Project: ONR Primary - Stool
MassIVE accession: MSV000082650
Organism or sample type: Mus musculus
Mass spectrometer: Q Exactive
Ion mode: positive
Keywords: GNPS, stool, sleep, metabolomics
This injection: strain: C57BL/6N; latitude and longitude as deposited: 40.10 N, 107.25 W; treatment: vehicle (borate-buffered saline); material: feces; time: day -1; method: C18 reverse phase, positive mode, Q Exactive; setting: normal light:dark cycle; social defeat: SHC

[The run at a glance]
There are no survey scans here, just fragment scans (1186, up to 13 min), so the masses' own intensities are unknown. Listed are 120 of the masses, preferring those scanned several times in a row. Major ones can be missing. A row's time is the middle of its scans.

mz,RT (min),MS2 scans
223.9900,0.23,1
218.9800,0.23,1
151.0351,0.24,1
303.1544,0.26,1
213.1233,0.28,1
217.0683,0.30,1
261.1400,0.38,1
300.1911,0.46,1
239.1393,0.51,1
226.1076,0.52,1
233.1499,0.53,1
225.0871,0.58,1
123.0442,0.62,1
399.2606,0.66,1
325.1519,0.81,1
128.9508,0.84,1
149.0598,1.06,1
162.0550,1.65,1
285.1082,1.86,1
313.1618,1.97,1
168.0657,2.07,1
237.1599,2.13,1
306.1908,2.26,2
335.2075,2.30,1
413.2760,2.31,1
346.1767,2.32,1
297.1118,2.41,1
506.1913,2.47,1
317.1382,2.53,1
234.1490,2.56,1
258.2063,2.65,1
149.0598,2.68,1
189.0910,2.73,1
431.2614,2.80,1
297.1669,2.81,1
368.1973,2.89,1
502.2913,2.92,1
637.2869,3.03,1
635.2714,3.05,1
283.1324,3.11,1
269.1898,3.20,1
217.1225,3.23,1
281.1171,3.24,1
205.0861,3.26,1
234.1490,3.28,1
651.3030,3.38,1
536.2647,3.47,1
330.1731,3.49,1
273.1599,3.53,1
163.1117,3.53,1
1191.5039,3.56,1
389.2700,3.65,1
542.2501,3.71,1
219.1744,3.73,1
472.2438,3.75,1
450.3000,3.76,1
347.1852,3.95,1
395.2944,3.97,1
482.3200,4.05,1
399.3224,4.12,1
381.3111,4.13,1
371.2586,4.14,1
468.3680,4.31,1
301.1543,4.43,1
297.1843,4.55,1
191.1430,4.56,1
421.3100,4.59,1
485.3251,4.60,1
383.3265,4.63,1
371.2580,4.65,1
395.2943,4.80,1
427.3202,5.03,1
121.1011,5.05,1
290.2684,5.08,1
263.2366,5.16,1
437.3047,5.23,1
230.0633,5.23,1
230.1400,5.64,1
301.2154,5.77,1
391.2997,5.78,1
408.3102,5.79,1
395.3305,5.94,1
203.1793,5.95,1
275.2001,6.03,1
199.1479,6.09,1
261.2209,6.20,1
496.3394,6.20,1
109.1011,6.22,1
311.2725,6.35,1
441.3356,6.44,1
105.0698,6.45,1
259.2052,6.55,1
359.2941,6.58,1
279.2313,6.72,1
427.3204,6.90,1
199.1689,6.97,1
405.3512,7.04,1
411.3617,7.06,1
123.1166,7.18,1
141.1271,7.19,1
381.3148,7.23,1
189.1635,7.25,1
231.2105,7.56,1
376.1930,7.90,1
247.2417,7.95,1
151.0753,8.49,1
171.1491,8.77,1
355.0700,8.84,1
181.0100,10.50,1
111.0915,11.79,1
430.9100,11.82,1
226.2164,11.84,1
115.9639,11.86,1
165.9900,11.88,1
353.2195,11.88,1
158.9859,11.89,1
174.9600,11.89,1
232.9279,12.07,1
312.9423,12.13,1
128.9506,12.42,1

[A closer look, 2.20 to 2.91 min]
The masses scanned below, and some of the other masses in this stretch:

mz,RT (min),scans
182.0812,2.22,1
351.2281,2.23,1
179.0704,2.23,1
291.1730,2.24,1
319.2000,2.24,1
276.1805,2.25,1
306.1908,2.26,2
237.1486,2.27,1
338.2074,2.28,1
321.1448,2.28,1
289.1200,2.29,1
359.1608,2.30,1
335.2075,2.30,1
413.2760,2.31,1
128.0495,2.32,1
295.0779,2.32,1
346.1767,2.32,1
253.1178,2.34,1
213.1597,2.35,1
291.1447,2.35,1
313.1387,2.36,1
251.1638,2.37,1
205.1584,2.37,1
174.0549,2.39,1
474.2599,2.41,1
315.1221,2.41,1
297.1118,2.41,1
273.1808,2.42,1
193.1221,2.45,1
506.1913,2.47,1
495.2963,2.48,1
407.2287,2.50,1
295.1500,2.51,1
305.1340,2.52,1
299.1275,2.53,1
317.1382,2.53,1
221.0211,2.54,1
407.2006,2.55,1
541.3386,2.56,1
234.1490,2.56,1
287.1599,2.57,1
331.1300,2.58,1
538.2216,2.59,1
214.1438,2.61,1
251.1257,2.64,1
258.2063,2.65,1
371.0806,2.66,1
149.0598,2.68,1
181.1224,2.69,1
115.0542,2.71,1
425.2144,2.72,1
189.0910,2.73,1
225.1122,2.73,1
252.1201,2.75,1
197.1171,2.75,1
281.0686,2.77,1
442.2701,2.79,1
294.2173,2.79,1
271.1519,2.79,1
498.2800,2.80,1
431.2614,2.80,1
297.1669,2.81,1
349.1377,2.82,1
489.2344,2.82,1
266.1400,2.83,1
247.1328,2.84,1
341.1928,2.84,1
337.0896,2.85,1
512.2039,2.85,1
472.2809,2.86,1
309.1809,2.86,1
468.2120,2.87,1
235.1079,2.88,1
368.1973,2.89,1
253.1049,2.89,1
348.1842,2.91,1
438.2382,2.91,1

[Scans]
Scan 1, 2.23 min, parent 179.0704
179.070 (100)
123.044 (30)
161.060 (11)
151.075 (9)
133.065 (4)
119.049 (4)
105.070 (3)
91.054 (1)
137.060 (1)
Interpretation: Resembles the [M+H]+ spectrum of a known compound (O=C1CCc2ccc(O)cc2O1, m/z 165.0546); the precursor differs by +CH2. 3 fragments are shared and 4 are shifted. That gives C10H10O3 ([M+H]+). The formula is firmer than the structure.
Peak assignments: 105.070 C8H9+ | 119.049 C8H7O+ | 123.044 C7H7O2+ | 133.065 C9H9O+ | 137.060 C8H9O2+ | 151.075 C9H11O2+ | 161.060 C10H9O2+ | 179.070 precursor

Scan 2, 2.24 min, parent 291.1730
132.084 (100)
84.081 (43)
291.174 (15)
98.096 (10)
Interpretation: Ion C13H27N2O3S+, likely [M+H]+ of C13H26N2O3S; structure open. Likely class: Carboxylic acids and derivatives.
Peak assignments: 84.081 C5H10N+ | 98.096 C6H12N+ | 132.084 C6H14NS+ | 291.174 precursor

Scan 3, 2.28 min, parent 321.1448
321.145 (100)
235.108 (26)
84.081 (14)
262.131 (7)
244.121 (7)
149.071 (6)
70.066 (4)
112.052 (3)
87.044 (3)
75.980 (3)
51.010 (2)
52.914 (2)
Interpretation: Tentative composition C16H21N2O5+. This scan alone may not settle the call.
Peak assignments: 70.066 C4H8N+ | 84.081 C5H10N+ | 87.044 C4H7O2+ | 149.071 C8H9N2O+ | 235.108 C12H15N2O3+ | 244.121 C14H16N2O2+• | 262.131 C14H18N2O3+• | 321.145 precursor

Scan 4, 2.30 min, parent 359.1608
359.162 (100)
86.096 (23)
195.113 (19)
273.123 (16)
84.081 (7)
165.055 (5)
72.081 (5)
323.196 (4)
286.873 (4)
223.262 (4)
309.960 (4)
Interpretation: Ion formula C14H28N2NaO5S+; adduct and structure open. Another ion of the same compound would help confirm this.
Peak assignments: 72.081 C4H10N+ | 84.081 C5H10N+ | 86.096 C5H12N+ | 165.055 C9H9O3+ | 195.113 C10H15N2O2+ | 359.162 precursor

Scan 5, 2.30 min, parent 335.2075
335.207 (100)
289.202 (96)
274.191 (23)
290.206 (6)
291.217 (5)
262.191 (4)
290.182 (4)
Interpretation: Formula C17H26N4O3 ([M+H]+), rings plus double bonds: 7. No structure assigned.
Peak assignments: 262.191 C15H24N3O+ | 274.191 C16H24N3O+ | 289.202 C16H25N4O+ | 291.217 C16H27N4O+ | 335.207 precursor

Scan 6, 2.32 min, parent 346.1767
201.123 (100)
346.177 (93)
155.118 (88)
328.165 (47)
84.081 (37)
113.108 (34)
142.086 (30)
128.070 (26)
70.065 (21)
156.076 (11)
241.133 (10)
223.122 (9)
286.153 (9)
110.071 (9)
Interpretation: Tentative composition C18H24N3O4+.
Chance of each structure for C18H23N3O4 [M+H]+: CC(=O)NC(CCCCNCC(=O)c1c[nH]c2ccccc12)C(=O)O (in silico): 0.16 | something else: 0.84
Peak assignments: 70.065 C4H8N+ | 84.081 C5H10N+ | 110.071 C5H8N3+ | 113.108 C6H13N2+ | 128.070 C6H10NO2+ | 142.086 C7H12NO2+ | 155.118 C8H15N2O+ | 156.076 C6H10N3O2+ | 201.123 C9H17N2O3+ | 223.122 C15H15N2+ | 241.133 C15H17N2O+ | 328.165 C18H22N3O3+ | 346.177 precursor

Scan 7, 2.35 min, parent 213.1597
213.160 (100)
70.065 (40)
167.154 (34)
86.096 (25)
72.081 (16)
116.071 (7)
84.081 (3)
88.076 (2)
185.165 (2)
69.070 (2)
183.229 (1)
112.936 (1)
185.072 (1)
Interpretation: Ion formula C11H21N2O2+; adduct and structure open. Likely class: Carboxylic acids and derivatives.
Peak assignments: 70.065 C4H8N+ | 72.081 C4H10N+ | 84.081 C5H10N+ | 86.096 C5H12N+ | 88.076 C4H10NO+ | 116.071 C5H10NO2+ | 167.154 C10H19N2+ | 185.165 C10H21N2O+ | 213.160 precursor

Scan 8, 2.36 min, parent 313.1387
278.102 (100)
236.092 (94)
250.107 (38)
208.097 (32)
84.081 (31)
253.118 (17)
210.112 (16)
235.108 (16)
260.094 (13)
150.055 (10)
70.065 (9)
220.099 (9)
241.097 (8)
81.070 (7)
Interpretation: Ion formula C14H21N2O6+; adduct and structure open. Likely class: Carboxylic acids and derivatives.
Peak assignments: 70.065 C4H8N+ | 81.070 C6H9+ | 84.081 C5H10N+ | 150.055 C8H8NO2+ | 208.097 C11H14NO3+ | 210.112 C11H16NO3+ | 235.108 C12H15N2O3+ | 236.092 C12H14NO4+ | 241.097 C14H13N2O2+ | 250.107 C13H16NO4+ | 253.118 C12H17N2O4+ | 278.102 C14H16NO5+

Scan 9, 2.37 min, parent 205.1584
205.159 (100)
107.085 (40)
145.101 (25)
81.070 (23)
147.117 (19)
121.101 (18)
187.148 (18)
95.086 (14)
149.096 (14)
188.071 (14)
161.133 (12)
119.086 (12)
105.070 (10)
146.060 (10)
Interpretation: Precursor ion composition C14H21O+; no structure assigned.
Peak assignments: 81.070 C6H9+ | 95.086 C7H11+ | 105.070 C8H9+ | 107.085 C8H11+ | 119.086 C9H11+ | 121.101 C9H13+ | 145.101 C11H13+ | 147.117 C11H15+ | 149.096 C10H13O+ | 161.133 C12H17+ | 187.148 C14H19+ | 205.159 precursor

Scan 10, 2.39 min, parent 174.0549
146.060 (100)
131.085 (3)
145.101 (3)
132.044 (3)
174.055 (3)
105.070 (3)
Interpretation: Ion formula C10H8NO2+; adduct and structure open.
Chance of each structure: (2-oxo-2,3-dihydro-1H-indol-3-yl)acetic acid, O=C(O)CC1C(O)=Nc2ccccc21 as [M+H-H2O]+: 0.26 | N-Phenylmaleimide, O=C1C=CC(=O)N1c1ccccc1 as [M+H]+: 0.04 | something else: 0.70
Peak assignments: 146.060 C9H8NO+ | 174.055 precursor

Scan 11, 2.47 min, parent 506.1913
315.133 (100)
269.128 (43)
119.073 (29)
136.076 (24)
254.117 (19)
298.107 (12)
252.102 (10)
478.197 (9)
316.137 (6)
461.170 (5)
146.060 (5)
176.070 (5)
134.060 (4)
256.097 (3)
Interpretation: Ion C27H28N3O7+, likely [M+H]+ of C27H27N3O7; structure open. Likely class: Carboxylic acids and derivatives.
Chance of each structure for C27H27N3O7 [M+H]+: NC1Cc2ccc(O)c(c2)Oc2ccc(cc2)CC(C(=O)O)NC(=O)C(Cc2ccc(O)cc2)NC1=O (in silico): 0.14 | NC1Cc2ccc(cc2)Oc2cc(ccc2O)CC(C(=O)O)N=C(O)C(Cc2ccc(O)cc2)N=C1O (in silico): 0.03 | something else: 0.83
Peak assignments: 119.073 C8H9N+• | 136.076 C8H10NO+ | 146.060 C9H8NO+ | 176.070 C10H10NO2+ | 252.102 C16H14NO2+ | 254.117 C16H16NO2+ | 269.128 C16H17N2O2+ | 298.107 C17H16NO4+ | 315.133 C17H19N2O4+ | 461.170 C26H25N2O6+ | 478.197 C26H28N3O6+

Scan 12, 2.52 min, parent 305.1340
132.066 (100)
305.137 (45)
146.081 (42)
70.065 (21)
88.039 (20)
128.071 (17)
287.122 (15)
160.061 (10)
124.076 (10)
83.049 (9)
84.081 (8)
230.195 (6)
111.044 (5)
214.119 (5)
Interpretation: Ion C12H21N2O7+, likely [M+H]+ of C12H20N2O7; structure open.
Peak assignments: 70.065 C4H8N+ | 83.049 C5H7O+ | 84.081 C5H10N+ | 88.039 C3H6NO2+ | 111.044 C6H7O2+ | 124.076 C7H10NO+ | 128.071 C6H10NO2+ | 132.066 C5H10NO3+ | 146.081 C6H12NO3+ | 160.061 C6H10NO4+ | 305.137 precursor

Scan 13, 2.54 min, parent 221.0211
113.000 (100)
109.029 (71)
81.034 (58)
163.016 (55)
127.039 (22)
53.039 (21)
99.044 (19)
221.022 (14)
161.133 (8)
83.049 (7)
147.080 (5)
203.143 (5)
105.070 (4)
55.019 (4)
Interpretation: Low-mass fragments fit 127.039 C6H7O3+, 109.029 C6H5O2+, 99.044 C5H7O2+, 83.049 C5H7O+, 81.034 C5H5O+, 53.039 C4H5+. Ranked ion formulas (unconfirmed): C7H10O6P+ 0.24. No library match.

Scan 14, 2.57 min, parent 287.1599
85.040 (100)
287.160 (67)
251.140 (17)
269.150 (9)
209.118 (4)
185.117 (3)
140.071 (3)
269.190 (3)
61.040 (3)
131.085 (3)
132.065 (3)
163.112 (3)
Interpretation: Ion C13H23N2O5+, likely [M+H]+ of C13H22N2O5; structure open.
Chance of each structure for C13H22N2O5 [M+H]+: O=C(O)CCCCCCCC(C(=O)O)C1CNC(=O)N1 (in silico): 0.13 | something else: 0.87
Peak assignments: 85.040 C3H5N2O+ | 209.118 C12H17O3+ | 251.140 C13H19N2O3+ | 269.150 C13H21N2O4+ | 287.160 precursor

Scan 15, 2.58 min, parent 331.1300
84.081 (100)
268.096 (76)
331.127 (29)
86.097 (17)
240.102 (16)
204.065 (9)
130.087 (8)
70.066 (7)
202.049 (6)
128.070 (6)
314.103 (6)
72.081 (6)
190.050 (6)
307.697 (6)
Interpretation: Low-mass fragments fit 130.087 C6H12NO2+, 86.097 C5H12N+, 84.081 C5H10N+, 72.081 C4H10N+, 70.066 C4H8N+. Commonly read as 86.097 (leucine or isoleucine immonium), 84.081 (lysine or pipecolate immonium), though other structures fit. No formula scored well. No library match.

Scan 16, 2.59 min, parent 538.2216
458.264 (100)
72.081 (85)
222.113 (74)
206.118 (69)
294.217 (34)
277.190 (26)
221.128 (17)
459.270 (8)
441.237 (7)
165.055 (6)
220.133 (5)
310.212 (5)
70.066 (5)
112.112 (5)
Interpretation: Ion C25H36N3O8S+, likely [M+H]+ of C25H35N3O8S; structure open.
Peak assignments: 70.066 C4H8N+ | 72.081 C4H10N+ | 112.112 C7H14N+ | 165.055 C9H9O3+ | 206.118 C12H16NO2+ | 220.133 C13H18NO2+ | 221.128 C12H17N2O2+ | 222.113 C12H16NO3+ | 277.190 C16H25N2O2+ | 294.217 C16H28N3O2+ | 310.212 C16H28N3O3+ | 441.237 C25H33N2O5+ | 458.264 C25H36N3O5+

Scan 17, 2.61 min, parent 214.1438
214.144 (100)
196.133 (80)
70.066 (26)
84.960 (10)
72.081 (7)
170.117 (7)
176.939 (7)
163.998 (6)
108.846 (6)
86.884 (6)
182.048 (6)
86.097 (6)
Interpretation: Ion formula C11H20NO3+; adduct and structure open.
Peak assignments: 70.066 C4H8N+ | 72.081 C4H10N+ | 86.097 C5H12N+ | 170.117 C9H16NO2+ | 196.133 C11H18NO2+ | 214.144 precursor

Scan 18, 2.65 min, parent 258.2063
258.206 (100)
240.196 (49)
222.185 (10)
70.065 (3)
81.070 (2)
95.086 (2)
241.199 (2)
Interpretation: Ion C14H28NO3+, likely [M+H]+ of C14H27NO3; structure open.
Chance of each structure for C14H27NO3 [M+H]+: CC1NC(CCCCCCCC(=O)O)CCC1O: 0.21 | something else: 0.79
Peak assignments: 70.065 C4H8N+ | 81.070 C6H9+ | 222.185 C14H24NO+ | 240.196 C14H26NO2+ | 258.206 precursor

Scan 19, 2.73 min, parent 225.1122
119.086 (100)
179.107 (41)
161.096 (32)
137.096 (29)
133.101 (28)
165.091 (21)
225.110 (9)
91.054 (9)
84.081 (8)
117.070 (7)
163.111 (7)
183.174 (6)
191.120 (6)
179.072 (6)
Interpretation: Ion formula C12H17O4+; adduct and structure open.
Peak assignments: 91.054 C7H7+ | 117.070 C9H9+ | 119.086 C9H11+ | 133.101 C10H13+ | 137.096 C9H13O+ | 161.096 C11H13O+ | 165.091 C10H13O2+ | 179.107 C11H15O2+ | 225.110 precursor

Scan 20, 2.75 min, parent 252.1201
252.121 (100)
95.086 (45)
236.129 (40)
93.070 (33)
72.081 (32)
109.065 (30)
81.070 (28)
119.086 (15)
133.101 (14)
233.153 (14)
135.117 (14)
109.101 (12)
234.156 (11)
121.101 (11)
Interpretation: Ion formula C11H19NNaO4+; adduct and structure open. Likely class: Carboxylic acids and derivatives. Another ion of the same compound would help confirm this.
Peak assignments: 72.081 C4H10N+ | 81.070 C6H9+ | 93.070 C7H9+ | 95.086 C7H11+ | 109.065 C7H9O+ | 109.101 C8H13+ | 119.086 C9H11+ | 121.101 C9H13+ | 133.101 C10H13+ | 135.117 C10H15+ | 252.121 precursor

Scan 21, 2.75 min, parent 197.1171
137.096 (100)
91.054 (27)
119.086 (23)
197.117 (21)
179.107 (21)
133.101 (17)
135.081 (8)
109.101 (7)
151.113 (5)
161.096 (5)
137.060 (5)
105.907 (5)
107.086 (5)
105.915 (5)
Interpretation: Ion formula C11H17O3+; adduct and structure open.
Peak assignments: 91.054 C7H7+ | 107.086 C8H11+ | 109.101 C8H13+ | 119.086 C9H11+ | 133.101 C10H13+ | 135.081 C9H11O+ | 137.060 C8H9O2+ | 137.096 C9H13O+ | 161.096 C11H13O+ | 179.107 C11H15O2+ | 197.117 precursor

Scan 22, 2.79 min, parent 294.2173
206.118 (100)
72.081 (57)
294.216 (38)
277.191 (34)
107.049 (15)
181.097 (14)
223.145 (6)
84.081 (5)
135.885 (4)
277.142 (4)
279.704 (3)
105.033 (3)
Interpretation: Ion C16H28N3O2+, likely [M+H]+ of C16H27N3O2; structure open. Likely class: Phenols.
Chance of each structure for C16H27N3O2 [M+H]+: NCCCCNCCCNC(=O)CCc1ccc(O)cc1 (in silico): 0.19 | NCCCNCCCCNC(=O)CCc1ccc(O)cc1 (in silico): 0.05 | something else: 0.76
Peak assignments: 72.081 C4H10N+ | 84.081 C5H10N+ | 107.049 C7H7O+ | 181.097 C9H13N2O2+ | 206.118 C12H16NO2+ | 277.191 C16H25N2O2+ | 294.216 precursor

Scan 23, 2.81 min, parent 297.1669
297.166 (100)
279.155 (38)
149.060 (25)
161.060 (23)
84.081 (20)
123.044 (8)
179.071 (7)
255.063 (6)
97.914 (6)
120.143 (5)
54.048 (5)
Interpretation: Low-mass fragments fit 84.081 C5H10N+. Commonly read as 84.081 (lysine or pipecolate immonium), though other structures fit. No formula scored well. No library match.

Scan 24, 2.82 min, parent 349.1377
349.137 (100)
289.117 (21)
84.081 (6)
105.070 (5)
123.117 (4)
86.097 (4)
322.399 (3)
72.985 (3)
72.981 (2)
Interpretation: Losses from the precursor: C2H4O2 to 289.117. Low-mass fragments fit 123.117 C9H15+, 105.070 C8H9+, 86.097 C5H12N+, 84.081 C5H10N+. Commonly read as 86.097 (leucine or isoleucine immonium), 84.081 (lysine or pipecolate immonium), though other structures fit. No formula scored well. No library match.

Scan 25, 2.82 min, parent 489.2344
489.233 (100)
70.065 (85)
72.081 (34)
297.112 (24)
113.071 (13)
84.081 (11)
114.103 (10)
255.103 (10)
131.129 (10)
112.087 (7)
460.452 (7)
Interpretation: Ion C24H33N4O7+, likely [M+H]+ of C24H32N4O7; structure open. This scan alone may not settle the call.
Peak assignments: 70.065 C4H8N+ | 72.081 C4H10N+ | 84.081 C5H10N+ | 112.087 C5H10N3+ | 113.071 C5H9N2O+ | 114.103 C5H12N3+ | 131.129 C5H15N4+ | 297.112 C18H17O4+ | 489.233 precursor

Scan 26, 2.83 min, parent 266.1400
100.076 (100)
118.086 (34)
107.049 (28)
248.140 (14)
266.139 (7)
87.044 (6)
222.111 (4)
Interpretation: Low-mass fragments fit 118.086 C5H12NO2+, 107.049 C7H7O+, 100.076 C5H10NO+, 87.044 C4H7O2+. No formula scored well. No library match.

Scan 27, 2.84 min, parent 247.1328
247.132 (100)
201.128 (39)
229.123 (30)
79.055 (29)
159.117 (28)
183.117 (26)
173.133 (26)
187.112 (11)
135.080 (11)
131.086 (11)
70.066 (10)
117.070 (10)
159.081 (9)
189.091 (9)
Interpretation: The ion is best explained as C15H19O3+.
Peak assignments: 79.055 C6H7+ | 117.070 C9H9+ | 131.086 C10H11+ | 135.080 C9H11O+ | 159.081 C11H11O+ | 159.117 C12H15+ | 173.133 C13H17+ | 183.117 C14H15+ | 187.112 C13H15O+ | 189.091 C12H13O2+ | 201.128 C14H17O+ | 229.123 C15H17O2+ | 247.132 precursor

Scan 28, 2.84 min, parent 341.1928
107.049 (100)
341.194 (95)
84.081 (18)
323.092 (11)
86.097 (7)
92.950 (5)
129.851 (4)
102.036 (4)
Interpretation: Low-mass fragments fit 107.049 C7H7O+, 86.097 C5H12N+, 84.081 C5H10N+. Commonly read as 84.081 (lysine or pipecolate immonium), though other structures fit. No formula scored well. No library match.

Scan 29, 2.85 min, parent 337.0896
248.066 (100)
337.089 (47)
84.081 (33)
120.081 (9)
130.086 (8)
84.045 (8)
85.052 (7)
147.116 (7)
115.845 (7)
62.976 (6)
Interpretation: Low-mass fragments fit 130.086 C6H12NO2+, 120.081 C8H10N+, 84.081 C5H10N+, 84.045 C4H6NO+. Commonly read as 84.081 (lysine or pipecolate immonium), though other structures fit. No formula scored well. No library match.

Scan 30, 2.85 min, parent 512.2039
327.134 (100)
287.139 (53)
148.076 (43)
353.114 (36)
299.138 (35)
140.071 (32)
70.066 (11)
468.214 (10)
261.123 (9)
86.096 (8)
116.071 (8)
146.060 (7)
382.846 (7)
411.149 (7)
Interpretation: Tentative composition C26H30N3O8+.
Peak assignments: 70.066 C4H8N+ | 86.096 C5H12N+ | 116.071 C5H10NO2+ | 140.071 C7H10NO2+ | 146.060 C9H8NO+ | 148.076 C9H10NO+ | 261.123 C14H17N2O3+ | 287.139 C16H19N2O3+ | 299.138 C17H19N2O3+ | 327.134 C18H19N2O4+ | 353.114 C19H17N2O5+ | 468.214 C25H30N3O6+

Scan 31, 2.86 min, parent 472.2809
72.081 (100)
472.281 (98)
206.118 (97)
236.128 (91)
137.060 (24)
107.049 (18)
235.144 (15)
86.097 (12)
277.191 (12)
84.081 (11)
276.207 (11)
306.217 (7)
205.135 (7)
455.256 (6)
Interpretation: Ion C26H38N3O5+, likely [M+H]+ of C26H37N3O5; structure open. Likely class: Phenols.
Chance of each structure for C26H37N3O5 [M+H]+: COc1cc(CCC(=O)NCCCN(CCCCN)C(=O)CCc2ccc(O)cc2)ccc1O (in silico): 0.12 | COc1cc(CCC(=O)N(CCCCN)CCCNC(=O)CCc2ccc(O)cc2)ccc1O (in silico): 0.05 | something else: 0.83
Peak assignments: 72.081 C4H10N+ | 84.081 C5H10N+ | 86.097 C5H12N+ | 107.049 C7H7O+ | 137.060 C8H9O2+ | 205.135 C12H17N2O+ | 206.118 C12H16NO2+ | 235.144 C13H19N2O2+ | 236.128 C13H18NO3+ | 276.207 C16H26N3O+ | 277.191 C16H25N2O2+ | 306.217 C17H28N3O2+ | 455.256 C26H35N2O5+ | 472.281 precursor

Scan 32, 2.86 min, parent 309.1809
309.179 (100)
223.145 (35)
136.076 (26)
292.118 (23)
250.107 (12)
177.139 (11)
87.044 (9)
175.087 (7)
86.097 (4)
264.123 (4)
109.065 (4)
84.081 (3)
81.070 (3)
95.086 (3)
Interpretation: Ion C16H25N2O4+, likely [M+H]+ of C16H24N2O4; structure open. Likely class: Carboxylic acids and derivatives. This scan alone may not settle the call.
Chance of each structure for C16H24N2O4 [M+H]+: COC(=O)C(CC(C)C)NC(=O)C(N)Cc1ccc(O)cc1 (in silico): 0.17 | something else: 0.83
Peak assignments: 81.070 C6H9+ | 84.081 C5H10N+ | 86.097 C5H12N+ | 87.044 C4H7O2+ | 95.086 C7H11+ | 109.065 C7H9O+ | 136.076 C8H10NO+ | 175.087 C10H11N2O+ | 177.139 C11H17N2+ | 223.145 C12H19N2O2+ | 250.107 C13H16NO4+ | 264.123 C14H18NO4+ | 309.179 precursor

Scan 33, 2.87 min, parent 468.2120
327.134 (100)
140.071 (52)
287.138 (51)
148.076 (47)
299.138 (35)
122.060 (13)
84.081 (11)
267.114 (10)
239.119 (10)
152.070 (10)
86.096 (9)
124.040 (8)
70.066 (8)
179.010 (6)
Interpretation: Ranked ion formulas (unconfirmed): C25H30N3O6+ 0.74; C21H36NNaO7P+ 0.24. If right, neutral C25H29N3O6, [M+H]+. If C25H30N3O6+: assigned ions: 327.134 C18H19N2O4+, 299.138 C17H19N2O3+, 287.138 C16H19N2O3+, 267.114 C16H15N2O2+, 239.119 C15H15N2O+, 152.070 C8H10NO2+, 148.076 C9H10NO+, 140.071 C7H10NO2+, 124.040 C6H6NO2+, 122.060 C7H8NO+, 86.096 C5H12N+, 84.081 C5H10N+, 70.066 C4H8N+. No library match.

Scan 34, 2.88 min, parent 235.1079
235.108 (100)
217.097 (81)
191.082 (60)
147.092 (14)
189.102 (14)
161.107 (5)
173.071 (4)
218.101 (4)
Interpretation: [M+H]+ of C12H14N2O3; best candidate, uncertain: 4-(2-hydroxyethyl)-6,7-dimethyl-1H-quinoxaline-2,3-dione, Cc1cc2[nH]c(=O)c(=O)n(CCO)c2cc1C.
Chance of each structure for C12H14N2O3 [M+H]+: 4-(2-hydroxyethyl)-6,7-dimethyl-1H-quinoxaline-2,3-dione, Cc1cc2[nH]c(=O)c(=O)n(CCO)c2cc1C: 0.56 | something else: 0.44
Peak assignments: 147.092 C9H11N2+ | 161.107 C10H13N2+ | 173.071 C10H9N2O+ | 189.102 C11H13N2O+ | 191.082 C10H11N2O2+ | 217.097 C12H13N2O2+ | 235.108 precursor

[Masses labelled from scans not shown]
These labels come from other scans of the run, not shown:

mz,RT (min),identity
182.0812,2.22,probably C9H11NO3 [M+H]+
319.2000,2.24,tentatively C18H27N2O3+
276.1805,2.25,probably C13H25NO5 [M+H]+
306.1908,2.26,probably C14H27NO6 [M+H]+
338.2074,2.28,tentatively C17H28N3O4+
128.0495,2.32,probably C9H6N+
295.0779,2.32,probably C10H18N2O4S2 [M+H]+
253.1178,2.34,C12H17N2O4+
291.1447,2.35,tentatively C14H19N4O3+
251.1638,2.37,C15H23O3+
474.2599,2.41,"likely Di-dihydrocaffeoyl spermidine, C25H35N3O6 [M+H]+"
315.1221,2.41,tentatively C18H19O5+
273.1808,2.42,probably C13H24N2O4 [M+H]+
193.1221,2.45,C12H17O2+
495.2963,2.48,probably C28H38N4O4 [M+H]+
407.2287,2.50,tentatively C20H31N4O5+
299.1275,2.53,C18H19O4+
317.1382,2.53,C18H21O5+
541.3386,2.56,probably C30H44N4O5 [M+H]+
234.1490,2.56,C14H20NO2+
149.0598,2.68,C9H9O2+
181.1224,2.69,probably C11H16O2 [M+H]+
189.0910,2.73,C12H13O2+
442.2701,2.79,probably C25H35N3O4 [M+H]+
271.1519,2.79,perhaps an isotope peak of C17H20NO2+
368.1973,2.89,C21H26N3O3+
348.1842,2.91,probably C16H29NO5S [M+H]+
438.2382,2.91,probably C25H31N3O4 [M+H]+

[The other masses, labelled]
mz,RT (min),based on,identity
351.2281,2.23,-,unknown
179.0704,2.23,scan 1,probably C10H10O3 [M+H]+
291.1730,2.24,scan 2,probably C13H26N2O3S [M+H]+
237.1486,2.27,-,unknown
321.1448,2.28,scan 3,tentatively C16H21N2O5+
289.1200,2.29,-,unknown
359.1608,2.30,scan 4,probably C14H28N2NaO5S+
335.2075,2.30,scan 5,probably C17H26N4O3 [M+H]+
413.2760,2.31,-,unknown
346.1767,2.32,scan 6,tentatively C18H24N3O4+
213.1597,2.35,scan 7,C11H21N2O2+
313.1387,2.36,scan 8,C14H21N2O6+
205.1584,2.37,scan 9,C14H21O+
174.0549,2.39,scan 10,C10H8NO2+
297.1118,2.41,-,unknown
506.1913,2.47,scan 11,probably C27H27N3O7 [M+H]+
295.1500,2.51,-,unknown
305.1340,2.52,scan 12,probably C12H20N2O7 [M+H]+
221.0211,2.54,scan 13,unknown
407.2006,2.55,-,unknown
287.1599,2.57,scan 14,probably C13H22N2O5 [M+H]+
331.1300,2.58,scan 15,unknown
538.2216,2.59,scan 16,probably C25H35N3O8S [M+H]+
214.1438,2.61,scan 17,C11H20NO3+
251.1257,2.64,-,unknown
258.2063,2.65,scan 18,probably C14H27NO3 [M+H]+
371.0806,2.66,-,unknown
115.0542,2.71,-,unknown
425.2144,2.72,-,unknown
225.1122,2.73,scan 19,C12H17O4+
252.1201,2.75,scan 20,probably C11H19NNaO4+
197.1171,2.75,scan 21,C11H17O3+
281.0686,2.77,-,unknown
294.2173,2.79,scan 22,probably C16H27N3O2 [M+H]+
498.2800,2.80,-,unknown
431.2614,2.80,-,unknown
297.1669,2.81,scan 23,unknown
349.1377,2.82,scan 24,unknown
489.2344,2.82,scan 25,probably C24H32N4O7 [M+H]+
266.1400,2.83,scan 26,unknown
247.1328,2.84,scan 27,C15H19O3+
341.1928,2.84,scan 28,unknown
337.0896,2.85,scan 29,unknown
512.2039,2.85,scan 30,tentatively C26H30N3O8+
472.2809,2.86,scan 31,probably C26H37N3O5 [M+H]+
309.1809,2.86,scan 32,probably C16H24N2O4 [M+H]+
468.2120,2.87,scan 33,unknown
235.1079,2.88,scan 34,"tentatively 4-(2-hydroxyethyl)-6,7-dimethyl-1H-quinoxaline-2,3-dione, C12H14N2O3 [M+H]+"
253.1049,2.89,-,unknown